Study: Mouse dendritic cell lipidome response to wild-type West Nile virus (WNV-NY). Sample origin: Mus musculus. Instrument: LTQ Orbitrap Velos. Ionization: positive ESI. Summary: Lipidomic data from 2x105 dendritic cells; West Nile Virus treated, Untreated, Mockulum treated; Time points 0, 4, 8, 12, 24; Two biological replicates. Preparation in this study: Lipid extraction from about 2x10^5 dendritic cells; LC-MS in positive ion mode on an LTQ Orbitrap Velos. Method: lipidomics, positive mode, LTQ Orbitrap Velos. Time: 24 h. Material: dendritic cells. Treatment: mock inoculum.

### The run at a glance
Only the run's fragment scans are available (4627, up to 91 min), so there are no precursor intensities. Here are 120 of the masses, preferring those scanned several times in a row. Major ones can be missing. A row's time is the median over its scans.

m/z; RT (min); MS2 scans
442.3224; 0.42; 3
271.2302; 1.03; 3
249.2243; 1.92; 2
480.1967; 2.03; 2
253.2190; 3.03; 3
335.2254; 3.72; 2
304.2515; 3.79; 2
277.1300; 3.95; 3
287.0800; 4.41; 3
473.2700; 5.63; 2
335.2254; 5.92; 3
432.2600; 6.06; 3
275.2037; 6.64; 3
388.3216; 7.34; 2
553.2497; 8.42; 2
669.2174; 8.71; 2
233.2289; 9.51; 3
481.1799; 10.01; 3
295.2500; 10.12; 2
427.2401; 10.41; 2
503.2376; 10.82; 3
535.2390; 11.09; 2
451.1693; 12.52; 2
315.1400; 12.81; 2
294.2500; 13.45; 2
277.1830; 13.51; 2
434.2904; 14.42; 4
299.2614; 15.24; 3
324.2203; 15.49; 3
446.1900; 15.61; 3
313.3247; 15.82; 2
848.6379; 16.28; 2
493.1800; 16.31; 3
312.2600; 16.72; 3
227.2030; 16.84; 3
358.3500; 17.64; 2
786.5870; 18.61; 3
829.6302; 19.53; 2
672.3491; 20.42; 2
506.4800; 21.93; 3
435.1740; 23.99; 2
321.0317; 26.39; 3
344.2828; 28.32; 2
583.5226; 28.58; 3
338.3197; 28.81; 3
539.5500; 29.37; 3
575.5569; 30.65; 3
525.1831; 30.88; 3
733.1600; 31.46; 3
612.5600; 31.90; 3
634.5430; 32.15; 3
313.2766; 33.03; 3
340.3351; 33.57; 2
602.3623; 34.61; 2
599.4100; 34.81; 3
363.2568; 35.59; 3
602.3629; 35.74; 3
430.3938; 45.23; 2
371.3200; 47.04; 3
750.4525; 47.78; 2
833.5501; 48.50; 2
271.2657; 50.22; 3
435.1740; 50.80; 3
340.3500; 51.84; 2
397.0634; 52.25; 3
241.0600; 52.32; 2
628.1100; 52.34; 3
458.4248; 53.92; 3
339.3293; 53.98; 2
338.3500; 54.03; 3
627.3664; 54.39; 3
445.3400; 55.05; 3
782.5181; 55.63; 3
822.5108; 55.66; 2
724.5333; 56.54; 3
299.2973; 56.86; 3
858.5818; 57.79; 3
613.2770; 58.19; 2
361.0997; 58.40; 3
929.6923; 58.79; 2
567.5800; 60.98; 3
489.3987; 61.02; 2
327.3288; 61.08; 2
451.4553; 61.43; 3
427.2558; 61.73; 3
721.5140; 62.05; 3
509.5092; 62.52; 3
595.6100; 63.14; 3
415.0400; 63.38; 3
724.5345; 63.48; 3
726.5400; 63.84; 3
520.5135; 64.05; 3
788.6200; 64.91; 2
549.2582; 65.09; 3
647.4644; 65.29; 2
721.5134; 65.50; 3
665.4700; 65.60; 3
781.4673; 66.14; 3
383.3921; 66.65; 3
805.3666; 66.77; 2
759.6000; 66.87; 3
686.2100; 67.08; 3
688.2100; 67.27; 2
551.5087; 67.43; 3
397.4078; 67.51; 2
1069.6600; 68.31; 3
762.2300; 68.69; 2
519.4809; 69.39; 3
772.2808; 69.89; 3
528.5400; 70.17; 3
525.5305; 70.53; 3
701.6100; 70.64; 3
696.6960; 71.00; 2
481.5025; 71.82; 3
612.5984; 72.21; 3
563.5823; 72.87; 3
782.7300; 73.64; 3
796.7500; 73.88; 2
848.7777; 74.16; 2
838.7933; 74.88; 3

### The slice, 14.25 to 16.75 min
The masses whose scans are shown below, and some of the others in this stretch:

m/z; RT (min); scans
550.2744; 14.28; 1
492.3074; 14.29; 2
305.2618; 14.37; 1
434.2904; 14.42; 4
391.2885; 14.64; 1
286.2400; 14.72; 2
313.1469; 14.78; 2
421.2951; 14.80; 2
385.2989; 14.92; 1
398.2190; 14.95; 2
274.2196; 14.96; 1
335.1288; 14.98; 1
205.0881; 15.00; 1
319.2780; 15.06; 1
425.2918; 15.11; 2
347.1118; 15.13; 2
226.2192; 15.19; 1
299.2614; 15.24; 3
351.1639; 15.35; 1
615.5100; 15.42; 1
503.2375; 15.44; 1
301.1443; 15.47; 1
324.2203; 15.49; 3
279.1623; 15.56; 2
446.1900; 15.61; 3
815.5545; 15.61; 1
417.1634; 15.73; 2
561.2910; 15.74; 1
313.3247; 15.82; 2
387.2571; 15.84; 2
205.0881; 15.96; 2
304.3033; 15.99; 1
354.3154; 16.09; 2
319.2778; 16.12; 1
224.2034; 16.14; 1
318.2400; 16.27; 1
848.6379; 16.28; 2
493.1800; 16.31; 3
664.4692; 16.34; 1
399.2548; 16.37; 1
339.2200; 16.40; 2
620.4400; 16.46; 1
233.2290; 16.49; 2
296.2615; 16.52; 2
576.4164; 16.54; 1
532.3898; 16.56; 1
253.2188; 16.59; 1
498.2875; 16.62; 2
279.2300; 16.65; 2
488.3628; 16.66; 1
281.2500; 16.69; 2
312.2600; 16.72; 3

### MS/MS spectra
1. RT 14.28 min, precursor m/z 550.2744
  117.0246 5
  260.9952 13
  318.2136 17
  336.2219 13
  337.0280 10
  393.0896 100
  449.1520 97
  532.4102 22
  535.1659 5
Unknown.

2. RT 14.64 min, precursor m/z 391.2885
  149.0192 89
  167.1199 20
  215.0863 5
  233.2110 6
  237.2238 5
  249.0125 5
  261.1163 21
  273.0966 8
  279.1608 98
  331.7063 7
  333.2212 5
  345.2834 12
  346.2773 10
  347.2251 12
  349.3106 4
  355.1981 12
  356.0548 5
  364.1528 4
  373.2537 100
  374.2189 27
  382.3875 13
Mass differences fit CH2O2 to 345.2834. Small ions: 167.1199 C9H15N2O+.

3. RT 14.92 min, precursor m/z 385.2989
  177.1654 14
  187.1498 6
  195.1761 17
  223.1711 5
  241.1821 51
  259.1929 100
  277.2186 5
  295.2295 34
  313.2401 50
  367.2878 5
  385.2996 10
Tentative composition C22H41O5+.
Assigned peaks: 177.1654 C13H21+ | 187.1498 C14H19+ | 195.1761 C13H23O+ (C9H18O4 lost) | 223.1711 C14H23O2+ (C8H18O3 lost) | 241.1821 C14H25O3+ (C8H16O2 lost) | 259.1929 C14H27O4+ (C8H14O lost) | 295.2295 C18H31O3+ (C4H10O2 lost) | 313.2401 C18H33O4+ (C4H8O lost) | 367.2878 C22H39O4+ (H2O lost) | 385.2996 precursor
Possible structures for C22H40O5 [M+H]+ (probability): O=C1CCCCCCCCCCCCC(=O)OCCCCOCCCCO1 (in silico): 0.13 | something else: 0.87

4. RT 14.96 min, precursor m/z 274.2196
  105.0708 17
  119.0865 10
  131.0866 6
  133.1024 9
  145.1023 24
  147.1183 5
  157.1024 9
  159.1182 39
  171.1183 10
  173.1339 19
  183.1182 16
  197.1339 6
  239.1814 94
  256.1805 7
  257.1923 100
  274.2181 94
Ion formula C18H28NO+; adduct and structure open.
Assigned peaks: 105.0708 C8H9+ (C10H19NO lost) | 119.0865 C9H11+ (C9H17NO lost) | 131.0866 C10H11+ (C8H17NO lost) | 133.1024 C10H13+ (C8H15NO lost) | 145.1023 C11H13+ (C7H15NO lost) | 147.1183 C11H15+ (C7H13NO lost) | 157.1024 C12H13+ (C6H15NO lost) | 159.1182 C12H15+ (C6H13NO lost) | 171.1183 C13H15+ (C5H13NO lost) | 173.1339 C13H17+ (C5H11NO lost) | 197.1339 C15H17+ | 239.1814 C18H23+ (H2O + NH3 lost) | 257.1923 C18H25O+ (NH3 lost) | 274.2181 precursor

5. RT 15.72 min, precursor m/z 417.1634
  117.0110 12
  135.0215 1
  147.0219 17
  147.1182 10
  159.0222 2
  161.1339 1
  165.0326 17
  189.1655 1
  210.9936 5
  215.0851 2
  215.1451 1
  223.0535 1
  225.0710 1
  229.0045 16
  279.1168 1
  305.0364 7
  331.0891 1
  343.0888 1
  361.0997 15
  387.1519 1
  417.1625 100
Tentative composition C19H31O6P2+.
Assigned peaks: 135.0215 C4H8O3P+ | 147.0219 C5H8O3P+ | 147.1182 C11H15+ | 159.0222 C6H8O3P+ | 161.1339 C12H17+ | 189.1655 C14H21+ | 210.9936 C5H9O5P2+ | 215.0851 C10H16O3P+ | 215.1451 C15H19O+ | 223.0535 C11H12O3P+ (C8H19O3P lost) | 229.0045 C5H11O6P2+ (C14H20 lost) | 279.1168 C15H20O3P+ (C4H11O3P lost) | 305.0364 C11H15O6P2+ (C8H16 lost) | 331.0891 C14H21O5P2+ (C5H10O lost) | 343.0888 C15H21O5P2+ (C4H10O lost) | 361.0997 C15H23O6P2+ (C4H8 lost) | 387.1519 C18H29O5P2+ (CH2O lost) | 417.1625 precursor

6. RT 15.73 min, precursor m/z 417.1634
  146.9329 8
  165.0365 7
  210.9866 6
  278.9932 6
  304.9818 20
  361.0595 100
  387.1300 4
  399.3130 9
Tentative composition C19H31O6P2+. A better scan would help confirm this. Much of the strong signal is not assigned to this ion.

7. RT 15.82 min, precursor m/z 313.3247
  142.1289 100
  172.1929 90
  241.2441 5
Ion formula C19H41N2O+; adduct and structure open. A better scan would help confirm this.

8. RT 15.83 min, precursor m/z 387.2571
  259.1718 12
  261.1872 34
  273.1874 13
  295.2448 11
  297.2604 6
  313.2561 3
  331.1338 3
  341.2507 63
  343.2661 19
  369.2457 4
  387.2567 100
Ion formula C24H35O4+; adduct and structure open.
Assigned peaks: 259.1718 C17H23O2+ (C7H12O2 lost) | 261.1872 C17H25O2+ (C7H10O2 lost) | 273.1874 C18H25O2+ (C6H10O2 lost) | 295.2448 C22H31+ (C2H4O4 lost) | 297.2604 C22H33+ (C2H2O4 lost) | 313.2561 C22H33O+ (C2H2O3 lost) | 341.2507 C23H33O2+ (CH2O2 lost) | 343.2661 C23H35O2+ (CO2 lost) | 369.2457 C24H33O3+ (H2O lost) | 387.2567 precursor

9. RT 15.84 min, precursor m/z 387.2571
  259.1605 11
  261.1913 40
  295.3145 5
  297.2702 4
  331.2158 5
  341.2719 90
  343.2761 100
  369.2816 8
Ion formula C24H35O4+; adduct and structure open. A better scan would help confirm this. Much of the strong signal is not assigned to this ion.

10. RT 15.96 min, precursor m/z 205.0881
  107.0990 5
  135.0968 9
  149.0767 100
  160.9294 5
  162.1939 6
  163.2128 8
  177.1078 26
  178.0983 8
Tentative composition C12H13O3+. A better scan would help confirm this. Much of the strong signal is not assigned to this ion.

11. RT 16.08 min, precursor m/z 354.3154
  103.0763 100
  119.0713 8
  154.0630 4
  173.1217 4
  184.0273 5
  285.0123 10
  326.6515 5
Small ions: 119.0713 C5H11O3+, 103.0763 C5H11O2+.

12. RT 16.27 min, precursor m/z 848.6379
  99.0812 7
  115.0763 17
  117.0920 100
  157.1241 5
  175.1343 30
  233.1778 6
[M+NH4]+ of C42H86O15, probably CC(O)COC(C)COC(C)COC(C)COC(C)COC(C)COC(C)COC(C)COC(C)COC(C)COC(C)COC(C)COC(C)COC(C)CO. Class: Organooxygen compounds.
Assigned peaks: 99.0812 C6H11O+ | 115.0763 C6H11O2+ | 117.0920 C6H13O2+ | 157.1241 C9H17O2+ | 175.1343 C9H19O3+ | 233.1778 C12H25O4+
Possible structures for C42H86O15 [M+NH4]+ (probability): CC(O)COC(C)COC(C)COC(C)COC(C)COC(C)COC(C)COC(C)COC(C)COC(C)COC(C)COC(C)COC(C)COC(C)CO: 0.77 | something else: 0.23

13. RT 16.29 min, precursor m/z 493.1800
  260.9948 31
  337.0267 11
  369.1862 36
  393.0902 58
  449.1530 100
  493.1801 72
Ranked ion formulas (unconfirmed): C21H35O9P2+, score 0.47; C26H31NaO6P+, score 0.16.

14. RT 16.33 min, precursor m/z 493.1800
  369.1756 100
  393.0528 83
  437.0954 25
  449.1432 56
Tentatively Ertapenem, CC(O)C1C(=O)N2C(C(=O)O)=C(SC3CNC(C(=O)Nc4cccc(C(=O)O)c4)C3)C(C)C12 (C22H25N3O7S, [M+NH4]+).
Assigned peaks: 369.1756 C19H29O5S+ (C3N4O2 lost) | 393.0528 C15H13N4O7S+ (C7H16 lost) | 449.1432 C21H25N2O7S+ (CH4N2 lost)
Possible structures for C22H25N3O7S [M+NH4]+ (probability): Ertapenem, CC(O)C1C(=O)N2C(C(=O)O)=C(SC3CNC(C(=O)Nc4cccc(C(=O)O)c4)C3)C(C)C12: 0.65 | something else: 0.35

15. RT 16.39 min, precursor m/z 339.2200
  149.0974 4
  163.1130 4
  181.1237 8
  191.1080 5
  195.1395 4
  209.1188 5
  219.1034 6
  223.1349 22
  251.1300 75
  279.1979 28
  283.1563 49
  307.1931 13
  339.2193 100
Likely formula C19H30O5 ([M+H]+, ion C19H31O5+).
Assigned peaks: 149.0974 C10H13O+ (C9H18O4 lost) | 163.1130 C11H15O+ (C8H16O4 lost) | 181.1237 C11H17O2+ (C8H14O3 lost) | 191.1080 C12H15O2+ (C7H16O3 lost) | 195.1395 C12H19O2+ (C7H12O3 lost) | 209.1188 C12H17O3+ (C7H14O2 lost) | 223.1349 C13H19O3+ (C6H12O2 lost) | 251.1300 C14H19O4+ (C5H12O lost) | 279.1979 C17H27O3+ (C2H4O2 lost) | 283.1563 C15H23O5+ (C4H8 lost) | 307.1931 C18H27O4+ (CH4O lost) | 339.2193 precursor

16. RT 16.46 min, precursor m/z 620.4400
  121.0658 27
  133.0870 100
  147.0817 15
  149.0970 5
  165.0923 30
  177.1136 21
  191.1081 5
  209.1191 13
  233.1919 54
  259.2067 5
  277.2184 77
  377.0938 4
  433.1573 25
Likely formula C32H58O10 ([M+NH4]+, ion C32H62NO10+). Class: Benzene and substituted derivatives.
Assigned peaks: 121.0658 C8H9O+ | 133.0870 C6H13O3+ | 147.0817 C10H11O+ | 149.0970 C10H13O+ | 165.0923 C10H13O2+ | 177.1136 C8H17O4+ | 191.1081 C12H15O2+ | 209.1191 C12H17O3+ | 233.1919 C16H25O+ | 277.2184 C18H29O2+
Possible structures for C32H58O10 [M+NH4]+ (probability): Igepal CA, CC(C)(C)CC(C)(C)c1ccc(OCCOCCOCCOCCOCCOCCOCCOCCOCCO)cc1: 0.44 | CCCCCCCCc1ccc(OCCOCCOCCOCCOCCOCCOCCOCCOCCO)cc1: 0.14 | something else: 0.42

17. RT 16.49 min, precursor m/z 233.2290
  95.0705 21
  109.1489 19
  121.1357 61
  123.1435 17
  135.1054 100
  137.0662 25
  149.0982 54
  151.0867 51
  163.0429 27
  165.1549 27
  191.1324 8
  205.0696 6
Ion formula C17H29+; adduct and structure open. A better scan would help confirm this. Much of the strong signal is not assigned to this ion.

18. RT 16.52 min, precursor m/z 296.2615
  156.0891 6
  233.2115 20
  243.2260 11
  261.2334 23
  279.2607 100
Ion formula C18H34NO2+; adduct and structure open. A better scan would help confirm this. Much of the strong signal is not assigned to this ion.

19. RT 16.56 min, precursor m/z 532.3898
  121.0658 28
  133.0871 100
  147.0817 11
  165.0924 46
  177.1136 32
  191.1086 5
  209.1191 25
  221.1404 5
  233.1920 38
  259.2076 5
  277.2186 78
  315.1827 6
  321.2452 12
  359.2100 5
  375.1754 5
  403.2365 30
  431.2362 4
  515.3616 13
Likely formula C28H50O8 ([M+NH4]+, ion C28H54NO8+). Class: Benzene and substituted derivatives.
Assigned peaks: 121.0658 C8H9O+ | 147.0817 C10H11O+ | 165.0924 C10H13O2+ | 191.1086 C12H15O2+ | 209.1191 C12H17O3+ | 233.1920 C16H25O+ | 259.2076 C18H27O+ | 277.2186 C18H29O2+ | 315.1827 C16H27O6+ | 359.2100 C18H31O7+ (C10H23NO lost) | 403.2365 C20H35O8+ (C8H19N lost) | 515.3616 C28H51O8+ (NH3 lost)
Possible structures for C28H50O8 [M+NH4]+ (probability): CC(C)(C)CC(C)(C)c1ccc(OCCOCCOCCOCCOCCOCCOCCO)cc1: 0.51 | something else: 0.49

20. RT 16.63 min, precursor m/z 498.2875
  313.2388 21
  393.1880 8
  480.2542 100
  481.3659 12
Tentative composition C22H45NO9P+. Much of the strong signal is not assigned to this ion.

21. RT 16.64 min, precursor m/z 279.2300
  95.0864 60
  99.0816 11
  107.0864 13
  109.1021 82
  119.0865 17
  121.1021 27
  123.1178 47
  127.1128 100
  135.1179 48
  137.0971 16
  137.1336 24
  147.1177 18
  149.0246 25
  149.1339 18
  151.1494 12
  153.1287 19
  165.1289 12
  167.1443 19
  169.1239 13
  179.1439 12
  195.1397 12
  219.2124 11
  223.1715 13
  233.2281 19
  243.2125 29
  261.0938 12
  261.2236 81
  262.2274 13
Small ions: 127.1128 C8H15O+, 99.0816 C6H11O+.

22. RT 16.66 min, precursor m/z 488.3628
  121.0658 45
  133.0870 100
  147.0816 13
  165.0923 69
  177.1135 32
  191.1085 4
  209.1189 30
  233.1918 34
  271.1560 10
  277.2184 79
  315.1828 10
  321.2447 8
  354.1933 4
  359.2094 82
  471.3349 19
Ion formula C26H50NO7+; adduct and structure open. Class: Benzene and substituted derivatives.
Assigned peaks: 121.0658 C8H9O+ | 147.0816 C10H11O+ | 165.0923 C10H13O2+ | 191.1085 C12H15O2+ | 209.1189 C12H17O3+ | 233.1918 C16H25O+ | 271.1560 C14H23O5+ | 315.1828 C16H27O6+ (C10H23NO lost) | 359.2094 C18H31O7+ (C8H19N lost) | 471.3349 C26H47O7+ (NH3 lost)

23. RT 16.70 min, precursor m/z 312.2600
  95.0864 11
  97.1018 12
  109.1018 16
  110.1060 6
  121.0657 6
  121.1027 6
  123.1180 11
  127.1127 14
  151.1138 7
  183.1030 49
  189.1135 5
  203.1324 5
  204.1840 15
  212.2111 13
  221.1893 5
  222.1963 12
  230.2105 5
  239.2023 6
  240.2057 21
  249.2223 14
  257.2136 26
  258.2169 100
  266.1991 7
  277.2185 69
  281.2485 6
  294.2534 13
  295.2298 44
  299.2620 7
Small ions: 109.1018 C8H13+, 97.1018 C7H13+, 95.0864 C7H11+.

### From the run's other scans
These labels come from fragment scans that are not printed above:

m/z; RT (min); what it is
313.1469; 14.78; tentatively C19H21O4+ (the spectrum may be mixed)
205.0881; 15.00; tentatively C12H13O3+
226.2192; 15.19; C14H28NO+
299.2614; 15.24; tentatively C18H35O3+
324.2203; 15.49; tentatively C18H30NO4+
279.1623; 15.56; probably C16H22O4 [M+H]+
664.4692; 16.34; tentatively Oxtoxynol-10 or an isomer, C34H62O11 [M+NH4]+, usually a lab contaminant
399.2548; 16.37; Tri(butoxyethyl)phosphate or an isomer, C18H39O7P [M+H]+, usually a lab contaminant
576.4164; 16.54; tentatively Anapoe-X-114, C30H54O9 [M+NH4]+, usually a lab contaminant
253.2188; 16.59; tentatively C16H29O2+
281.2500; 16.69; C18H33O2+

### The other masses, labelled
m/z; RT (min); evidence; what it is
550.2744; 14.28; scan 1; unlabelled
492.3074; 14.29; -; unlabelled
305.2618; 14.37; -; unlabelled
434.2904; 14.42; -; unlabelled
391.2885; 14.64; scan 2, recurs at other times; unlabelled (perhaps background, or a peak's tail)
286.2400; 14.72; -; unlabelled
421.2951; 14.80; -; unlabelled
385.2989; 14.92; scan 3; tentatively C22H41O5+
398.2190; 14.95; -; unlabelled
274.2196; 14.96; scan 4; C18H28NO+
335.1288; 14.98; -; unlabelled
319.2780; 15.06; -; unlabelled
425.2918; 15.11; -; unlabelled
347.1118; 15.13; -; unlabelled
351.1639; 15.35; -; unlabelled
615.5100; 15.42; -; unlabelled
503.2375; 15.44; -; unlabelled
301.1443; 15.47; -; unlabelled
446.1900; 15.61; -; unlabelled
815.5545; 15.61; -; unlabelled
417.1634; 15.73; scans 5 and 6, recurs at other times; tentatively C19H31O6P2+ (perhaps background, or a peak's tail)
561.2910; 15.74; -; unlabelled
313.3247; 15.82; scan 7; probably C19H41N2O+
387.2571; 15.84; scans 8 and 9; C24H35O4+
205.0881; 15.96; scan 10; tentatively C12H13O3+ (the spectrum may be mixed)
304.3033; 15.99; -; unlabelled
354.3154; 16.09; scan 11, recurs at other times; unlabelled (perhaps background, or a peak's tail)
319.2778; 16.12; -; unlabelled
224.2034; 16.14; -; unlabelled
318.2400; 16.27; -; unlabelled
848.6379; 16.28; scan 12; likely CC(O)COC(C)COC(C)COC(C)COC(C)COC(C)COC(C)COC(C)COC(C)COC(C)COC(C)COC(C)COC(C)COC(C)CO, C42H86O15 [M+NH4]+, usually a lab contaminant
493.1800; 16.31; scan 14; tentatively Ertapenem, C22H25N3O7S [M+NH4]+
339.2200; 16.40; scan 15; probably C19H30O5 [M+H]+
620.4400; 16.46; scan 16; probably C32H58O10 [M+NH4]+
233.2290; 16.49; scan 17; probably C17H29+ (the spectrum may be mixed)
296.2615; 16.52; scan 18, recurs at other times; probably C18H34NO2+ (the spectrum may be mixed) (perhaps background, or a peak's tail)
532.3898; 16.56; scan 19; probably C28H50O8 [M+NH4]+
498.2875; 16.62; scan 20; tentatively C22H45NO9P+ (the spectrum may be mixed)
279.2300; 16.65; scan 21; unlabelled
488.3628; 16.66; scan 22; C26H50NO7+
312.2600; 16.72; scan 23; unlabelled